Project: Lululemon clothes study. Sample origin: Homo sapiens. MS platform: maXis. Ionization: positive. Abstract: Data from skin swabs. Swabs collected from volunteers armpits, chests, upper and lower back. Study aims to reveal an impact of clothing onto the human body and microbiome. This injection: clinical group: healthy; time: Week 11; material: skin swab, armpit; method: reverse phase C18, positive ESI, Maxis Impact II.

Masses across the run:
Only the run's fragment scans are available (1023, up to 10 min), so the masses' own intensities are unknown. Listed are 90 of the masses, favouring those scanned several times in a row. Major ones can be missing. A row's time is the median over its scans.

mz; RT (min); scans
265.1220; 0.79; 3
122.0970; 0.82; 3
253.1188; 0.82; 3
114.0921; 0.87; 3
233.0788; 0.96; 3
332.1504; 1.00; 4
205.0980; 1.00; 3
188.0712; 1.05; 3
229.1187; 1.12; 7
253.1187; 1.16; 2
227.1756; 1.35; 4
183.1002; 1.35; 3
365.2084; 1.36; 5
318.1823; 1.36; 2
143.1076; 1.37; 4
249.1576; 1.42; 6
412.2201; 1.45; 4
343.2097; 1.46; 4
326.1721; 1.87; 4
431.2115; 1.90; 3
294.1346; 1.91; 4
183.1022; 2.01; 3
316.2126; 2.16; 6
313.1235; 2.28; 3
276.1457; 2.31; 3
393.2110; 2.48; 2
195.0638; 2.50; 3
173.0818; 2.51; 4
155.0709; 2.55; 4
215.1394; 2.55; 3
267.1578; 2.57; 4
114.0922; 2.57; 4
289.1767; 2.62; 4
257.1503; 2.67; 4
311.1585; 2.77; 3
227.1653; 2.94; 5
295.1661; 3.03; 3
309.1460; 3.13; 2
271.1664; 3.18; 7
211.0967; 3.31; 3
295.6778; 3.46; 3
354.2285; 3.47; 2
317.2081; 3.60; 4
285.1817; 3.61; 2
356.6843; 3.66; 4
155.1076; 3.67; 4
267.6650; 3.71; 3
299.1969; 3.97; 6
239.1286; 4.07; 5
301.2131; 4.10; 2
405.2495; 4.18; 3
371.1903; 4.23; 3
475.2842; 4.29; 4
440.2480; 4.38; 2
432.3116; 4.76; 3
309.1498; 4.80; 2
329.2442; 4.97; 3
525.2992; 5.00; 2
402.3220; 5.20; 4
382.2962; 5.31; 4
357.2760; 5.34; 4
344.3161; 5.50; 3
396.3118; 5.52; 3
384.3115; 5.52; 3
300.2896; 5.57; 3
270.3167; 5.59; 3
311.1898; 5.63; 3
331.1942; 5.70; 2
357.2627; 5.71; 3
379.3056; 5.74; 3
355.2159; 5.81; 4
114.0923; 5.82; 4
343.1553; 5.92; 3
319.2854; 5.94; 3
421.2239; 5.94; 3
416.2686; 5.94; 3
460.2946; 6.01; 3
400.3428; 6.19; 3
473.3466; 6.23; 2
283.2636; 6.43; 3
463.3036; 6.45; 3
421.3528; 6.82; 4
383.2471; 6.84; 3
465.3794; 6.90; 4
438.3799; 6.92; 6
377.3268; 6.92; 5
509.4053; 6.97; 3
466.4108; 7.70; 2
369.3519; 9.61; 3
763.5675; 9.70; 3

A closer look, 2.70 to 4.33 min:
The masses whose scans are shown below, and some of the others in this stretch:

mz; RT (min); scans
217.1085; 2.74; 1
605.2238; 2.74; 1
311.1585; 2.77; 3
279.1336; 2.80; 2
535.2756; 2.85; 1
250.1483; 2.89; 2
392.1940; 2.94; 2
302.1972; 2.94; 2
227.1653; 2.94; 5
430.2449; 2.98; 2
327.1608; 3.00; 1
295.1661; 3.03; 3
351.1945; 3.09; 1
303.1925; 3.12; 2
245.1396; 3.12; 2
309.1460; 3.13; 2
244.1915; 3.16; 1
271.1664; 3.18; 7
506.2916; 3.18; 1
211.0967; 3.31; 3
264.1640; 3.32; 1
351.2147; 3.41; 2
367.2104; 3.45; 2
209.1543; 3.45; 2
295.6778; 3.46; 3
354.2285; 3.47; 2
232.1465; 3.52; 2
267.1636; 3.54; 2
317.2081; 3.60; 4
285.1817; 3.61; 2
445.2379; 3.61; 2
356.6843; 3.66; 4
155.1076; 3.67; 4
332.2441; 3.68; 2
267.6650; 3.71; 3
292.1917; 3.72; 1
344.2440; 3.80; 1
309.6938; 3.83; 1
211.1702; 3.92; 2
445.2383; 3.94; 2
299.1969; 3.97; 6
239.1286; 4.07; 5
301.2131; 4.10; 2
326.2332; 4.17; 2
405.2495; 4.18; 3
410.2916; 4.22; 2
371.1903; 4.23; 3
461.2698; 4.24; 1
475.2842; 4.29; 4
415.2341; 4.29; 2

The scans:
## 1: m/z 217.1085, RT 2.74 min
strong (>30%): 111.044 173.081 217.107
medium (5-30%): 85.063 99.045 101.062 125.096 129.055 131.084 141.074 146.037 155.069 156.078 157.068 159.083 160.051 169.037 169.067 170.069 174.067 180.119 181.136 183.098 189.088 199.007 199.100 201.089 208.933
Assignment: Ion formula C10H17O5+; adduct and structure open. A better scan would help confirm this.

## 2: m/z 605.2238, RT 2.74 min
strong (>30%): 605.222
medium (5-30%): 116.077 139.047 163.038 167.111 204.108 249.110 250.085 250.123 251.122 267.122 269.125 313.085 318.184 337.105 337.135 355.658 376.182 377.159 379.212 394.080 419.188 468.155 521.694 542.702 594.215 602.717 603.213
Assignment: Best ion formula, uncertain: C28H38NaO13+. A better scan would help confirm this. Confidence 0.80.
Assigned peaks: m/z 269.125 C10H21O8+ | m/z 337.105 C18H18NaO5+ | m/z 605.222 C28H38NaO13+ precursor
Ranked candidates for C28H38O13 [M+Na]+: Lyoniresinol 9'-glucoside, COc1cc(C2c3c(cc(OC)c(O)c3OC)CC(CO)C2COC2OC(CO)C(O)C(O)C2O)cc(OC)c1O: 41% | Lyoniresinol 9-glucoside, COc1cc(C2c3c(cc(OC)c(O)c3OC)CC(COC3OC(CO)C(O)C(O)C3O)C2CO)cc(OC)c1O: 7% | 5,5'-Dimethoxylariciresinol 4-O-glucoside, COc1cc(CC2COC(c3cc(OC)c(OC4OC(CO)C(O)C(O)C4O)c(OC)c3)C2CO)cc(OC)c1O: 6% | Tortoside B (Manglieside E), COc1cc(C2OCC(Cc3cc(OC)c(OC4OC(CO)C(O)C(O)C4O)c(OC)c3)C2CO)cc(OC)c1O: 3% | something else: 43%

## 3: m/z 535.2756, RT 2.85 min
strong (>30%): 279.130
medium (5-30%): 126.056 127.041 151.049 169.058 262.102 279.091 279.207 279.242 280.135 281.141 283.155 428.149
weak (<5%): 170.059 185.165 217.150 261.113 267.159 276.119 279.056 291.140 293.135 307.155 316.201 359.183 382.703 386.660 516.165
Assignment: Best ion formula, uncertain: C24H40N4NaO8+. A better scan would help confirm this. Confidence 0.76.
Assigned peaks: m/z 126.056 C6H8NO2+ | m/z 185.165 C10H21N2O+

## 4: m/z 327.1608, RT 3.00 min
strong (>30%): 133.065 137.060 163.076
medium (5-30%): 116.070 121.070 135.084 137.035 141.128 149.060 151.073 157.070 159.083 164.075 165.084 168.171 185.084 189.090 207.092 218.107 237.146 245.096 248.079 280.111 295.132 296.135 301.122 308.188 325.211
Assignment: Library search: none. No formula scored well. Low-mass fragments fit 116.070 C5H10NO2+.

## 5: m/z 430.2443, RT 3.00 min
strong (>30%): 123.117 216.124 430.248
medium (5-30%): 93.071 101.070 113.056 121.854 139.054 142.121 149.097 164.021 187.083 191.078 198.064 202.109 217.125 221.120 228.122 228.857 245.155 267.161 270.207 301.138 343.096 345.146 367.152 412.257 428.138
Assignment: Likely COC(=O)CCC(=O)OCCN1C(C)(C)CC(OC(=O)CCC(=O)OC)CC1(C)C (C21H35NO8, [M+H]+). A better scan would help confirm this. Confidence 0.73.
Assigned peaks: m/z 93.071 C7H9+ | m/z 123.117 C9H15+ | m/z 139.054 C11H7+ | m/z 142.121 C8H16NO+ | m/z 149.097 C10H13O+ | m/z 164.021 C4H6NO6+ | m/z 202.109 C9H16NO4+ | m/z 216.124 C10H18NO4+ | m/z 228.122 C11H18NO4+ | m/z 267.161 C15H23O4+ (loss of C6H13NO4) | m/z 270.207 C15H28NO3+ (loss of C6H8O5) | m/z 430.248 C21H36NO8+ precursor
Ranked candidates for C21H35NO8 [M+H]+: COC(=O)CCC(=O)OCCN1C(C)(C)CC(OC(=O)CCC(=O)OC)CC1(C)C: 73% | something else: 27%

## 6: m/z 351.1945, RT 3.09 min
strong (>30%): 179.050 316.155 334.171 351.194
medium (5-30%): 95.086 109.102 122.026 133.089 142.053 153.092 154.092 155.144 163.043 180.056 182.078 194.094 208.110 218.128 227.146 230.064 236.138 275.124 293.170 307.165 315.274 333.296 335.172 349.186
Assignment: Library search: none. Formula candidates: C18H28ClN4O+ 0.11. Precursor loses NH3 to 334.171. Low-mass fragments fit 109.102 C8H13+.

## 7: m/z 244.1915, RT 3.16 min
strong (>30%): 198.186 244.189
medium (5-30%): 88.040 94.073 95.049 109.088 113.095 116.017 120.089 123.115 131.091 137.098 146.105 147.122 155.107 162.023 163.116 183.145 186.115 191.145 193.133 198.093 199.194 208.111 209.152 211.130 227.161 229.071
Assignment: Best ion formula, uncertain: C13H26NO3+. Much of the strong signal is not assigned to this ion.

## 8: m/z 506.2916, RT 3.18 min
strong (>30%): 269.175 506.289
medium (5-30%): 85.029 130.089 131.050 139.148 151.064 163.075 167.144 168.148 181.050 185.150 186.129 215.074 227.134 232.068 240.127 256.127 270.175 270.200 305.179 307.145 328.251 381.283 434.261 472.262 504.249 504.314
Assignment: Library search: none. No formula scored well. Low-mass fragments fit 139.148 C10H19+, 85.029 C4H5O2+.

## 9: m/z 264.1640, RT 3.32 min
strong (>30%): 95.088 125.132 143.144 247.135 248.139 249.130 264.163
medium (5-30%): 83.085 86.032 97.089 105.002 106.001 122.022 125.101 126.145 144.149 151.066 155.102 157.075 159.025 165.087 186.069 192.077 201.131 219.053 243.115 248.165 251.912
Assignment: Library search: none. Formula candidates: C12H26NO3S+ 0.37. Low-mass fragments fit 125.132 C9H17+, 83.085 C6H11+.

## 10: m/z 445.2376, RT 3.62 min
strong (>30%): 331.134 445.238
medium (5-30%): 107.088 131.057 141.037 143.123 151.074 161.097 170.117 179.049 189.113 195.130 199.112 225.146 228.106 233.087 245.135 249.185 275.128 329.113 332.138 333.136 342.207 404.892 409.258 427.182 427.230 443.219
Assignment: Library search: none. Formula candidates: C21H37N2O6S+ 0.21.

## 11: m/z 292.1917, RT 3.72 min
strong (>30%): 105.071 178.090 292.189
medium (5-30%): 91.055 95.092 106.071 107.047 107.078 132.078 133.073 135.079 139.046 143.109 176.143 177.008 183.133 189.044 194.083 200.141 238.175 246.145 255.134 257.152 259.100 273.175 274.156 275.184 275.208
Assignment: Best ion formula, uncertain: C17H26NO3+. Much of the strong signal is not assigned to this ion.

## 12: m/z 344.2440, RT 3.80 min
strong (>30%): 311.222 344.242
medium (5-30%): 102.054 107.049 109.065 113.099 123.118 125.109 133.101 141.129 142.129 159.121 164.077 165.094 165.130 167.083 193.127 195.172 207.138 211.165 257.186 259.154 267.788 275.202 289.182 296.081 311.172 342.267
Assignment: Best ion formula, uncertain: C18H34NO5+. A better scan would help confirm this.

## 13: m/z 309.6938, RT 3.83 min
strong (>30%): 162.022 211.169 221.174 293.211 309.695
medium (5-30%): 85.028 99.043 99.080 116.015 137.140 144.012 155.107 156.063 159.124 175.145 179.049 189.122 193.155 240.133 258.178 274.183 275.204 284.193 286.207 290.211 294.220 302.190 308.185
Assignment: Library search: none. No formula scored well.

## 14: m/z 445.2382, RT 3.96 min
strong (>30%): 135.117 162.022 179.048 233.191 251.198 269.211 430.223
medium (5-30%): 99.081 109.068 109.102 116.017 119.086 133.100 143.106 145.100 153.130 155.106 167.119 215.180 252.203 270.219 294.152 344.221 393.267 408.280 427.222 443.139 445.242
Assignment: C21H37N2O6S+; most likely C21H36N2O6S as [M+H]+. No structure assigned. A better scan would help confirm this. Confidence 0.73.
Assigned peaks: m/z 99.081 C6H11O+ | m/z 109.102 C8H13+ | m/z 116.017 C4H6NOS+ | m/z 119.086 C9H11+ | m/z 133.100 C10H13+ | m/z 135.117 C10H15+ | m/z 143.106 C8H15O2+ | m/z 145.100 C11H13+ | m/z 155.106 C9H15O2+ | m/z 162.022 C5H8NO3S+ | m/z 167.119 C9H15N2O+ | m/z 215.180 C16H23+ | m/z 269.211 C16H29O3+ (loss of C5H8N2O3S) | m/z 344.221 C21H30NO3+ | m/z 427.222 C21H35N2O5S+ (loss of H2O) | m/z 445.242 C21H37N2O6S+ precursor

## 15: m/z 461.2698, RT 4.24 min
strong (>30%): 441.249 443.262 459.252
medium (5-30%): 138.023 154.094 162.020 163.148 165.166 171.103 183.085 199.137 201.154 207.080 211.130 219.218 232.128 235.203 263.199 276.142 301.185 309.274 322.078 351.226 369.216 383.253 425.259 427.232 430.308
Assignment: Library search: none. No formula scored well. Precursor loses H2O to 443.262. Low-mass fragments fit 165.166 C12H21+.

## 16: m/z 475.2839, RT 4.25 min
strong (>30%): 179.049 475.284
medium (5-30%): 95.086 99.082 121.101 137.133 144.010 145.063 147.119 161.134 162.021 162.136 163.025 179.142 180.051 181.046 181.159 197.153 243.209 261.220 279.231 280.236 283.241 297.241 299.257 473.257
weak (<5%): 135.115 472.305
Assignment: C23H43N2O6S+; most likely C23H42N2O6S as [M+H]+. No structure assigned. A better scan would help confirm this. Confidence 0.73.
Assigned peaks: m/z 95.086 C7H11+ | m/z 99.082 C6H11O+ | m/z 121.101 C9H13+ | m/z 135.115 C10H15+ | m/z 137.133 C10H17+ | m/z 145.063 C5H9N2O3+ | m/z 161.134 C12H17+ | m/z 162.021 C5H8NO3S+ | m/z 179.142 C12H19O+ | m/z 181.046 C4H9N2O6+ | m/z 181.159 C12H21O+ | m/z 197.153 C12H21O2+ | m/z 297.241 C18H33O3+ (loss of C5H10N2O3S) | m/z 299.257 C18H35O3+ (loss of C5H8N2O3S) | m/z 475.284 C23H43N2O6S+ precursor

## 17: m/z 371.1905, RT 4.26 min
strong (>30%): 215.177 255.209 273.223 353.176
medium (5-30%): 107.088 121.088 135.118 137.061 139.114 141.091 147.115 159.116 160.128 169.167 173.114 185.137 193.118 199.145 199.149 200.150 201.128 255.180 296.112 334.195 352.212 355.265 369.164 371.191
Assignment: Best ion formula, uncertain: C19H31O5S+. Confidence 0.61.
Assigned peaks: m/z 135.118 C10H15+ | m/z 137.061 C8H9O2+ | m/z 141.091 C8H13O2+ | m/z 147.115 C11H15+ | m/z 159.116 C12H15+ | m/z 185.137 C11H21S+ (loss of C8H10O5) | m/z 199.149 C15H19+ | m/z 201.128 C14H17O+ | m/z 215.177 C16H23+ (loss of C3H8O5S) | m/z 255.180 C15H27OS+ (loss of C4H4O4) | m/z 273.223 C19H29O+ (loss of H2O4S) | m/z 353.176 C19H29O4S+ (loss of H2O) | m/z 371.191 C19H31O5S+ precursor

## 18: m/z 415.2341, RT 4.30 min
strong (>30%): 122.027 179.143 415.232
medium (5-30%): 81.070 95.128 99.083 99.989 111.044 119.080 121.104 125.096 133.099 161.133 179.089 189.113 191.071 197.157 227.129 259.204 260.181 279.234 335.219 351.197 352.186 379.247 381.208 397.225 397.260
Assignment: Best ion formula, uncertain: C21H35O8+. A better scan would help confirm this.

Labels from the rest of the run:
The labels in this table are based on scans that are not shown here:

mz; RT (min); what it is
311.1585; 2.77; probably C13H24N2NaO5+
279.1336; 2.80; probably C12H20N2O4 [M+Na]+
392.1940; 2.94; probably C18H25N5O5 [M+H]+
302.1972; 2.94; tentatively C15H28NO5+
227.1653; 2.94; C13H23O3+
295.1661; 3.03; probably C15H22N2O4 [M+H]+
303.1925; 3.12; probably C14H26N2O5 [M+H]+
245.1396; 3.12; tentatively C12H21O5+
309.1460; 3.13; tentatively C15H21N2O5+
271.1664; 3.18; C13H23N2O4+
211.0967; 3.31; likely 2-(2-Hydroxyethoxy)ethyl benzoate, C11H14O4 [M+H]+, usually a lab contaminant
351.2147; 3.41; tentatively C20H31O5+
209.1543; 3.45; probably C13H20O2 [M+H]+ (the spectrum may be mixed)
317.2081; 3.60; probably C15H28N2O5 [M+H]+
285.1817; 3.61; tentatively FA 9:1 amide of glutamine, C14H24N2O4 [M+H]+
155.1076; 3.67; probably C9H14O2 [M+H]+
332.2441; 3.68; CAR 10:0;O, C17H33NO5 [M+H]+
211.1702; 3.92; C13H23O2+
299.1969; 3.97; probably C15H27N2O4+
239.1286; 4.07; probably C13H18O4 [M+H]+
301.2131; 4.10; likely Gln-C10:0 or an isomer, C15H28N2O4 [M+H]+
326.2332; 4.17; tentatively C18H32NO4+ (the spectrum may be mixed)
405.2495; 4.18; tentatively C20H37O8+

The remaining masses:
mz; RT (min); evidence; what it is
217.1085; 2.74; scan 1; probably C10H17O5+
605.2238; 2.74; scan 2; tentatively C28H38NaO13+
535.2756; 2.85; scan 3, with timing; probably [2M+Na]+ of the molecule that gives 279.1336 (C12H20N2O4)
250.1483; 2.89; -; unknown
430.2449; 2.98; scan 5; likely COC(=O)CCC(=O)OCCN1C(C)(C)CC(OC(=O)CCC(=O)OC)CC1(C)C, C21H35NO8 [M+H]+, usually a lab contaminant
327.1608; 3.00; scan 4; unknown
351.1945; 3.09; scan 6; unknown
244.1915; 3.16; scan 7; tentatively C13H26NO3+ (the spectrum may be mixed)
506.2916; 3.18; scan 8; unknown
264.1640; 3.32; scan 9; unknown
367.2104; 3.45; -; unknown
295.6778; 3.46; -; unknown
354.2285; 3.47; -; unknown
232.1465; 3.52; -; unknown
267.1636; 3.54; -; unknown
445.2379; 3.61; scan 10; unknown
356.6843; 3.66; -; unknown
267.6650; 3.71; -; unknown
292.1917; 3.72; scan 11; tentatively C17H26NO3+ (the spectrum may be mixed)
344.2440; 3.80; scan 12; tentatively C18H34NO5+
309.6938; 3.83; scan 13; unknown
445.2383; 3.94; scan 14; probably C21H36N2O6S [M+H]+
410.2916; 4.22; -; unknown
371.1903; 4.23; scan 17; tentatively C19H31O5S+
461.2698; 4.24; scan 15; unknown
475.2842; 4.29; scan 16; probably C23H42N2O6S [M+H]+
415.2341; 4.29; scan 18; tentatively C21H35O8+

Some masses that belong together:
- At 2.80 min, 2 masses probably come from one molecule, C12H20N2O4: 279.1336 [M+Na]+ and 535.2756 [2M+Na]+.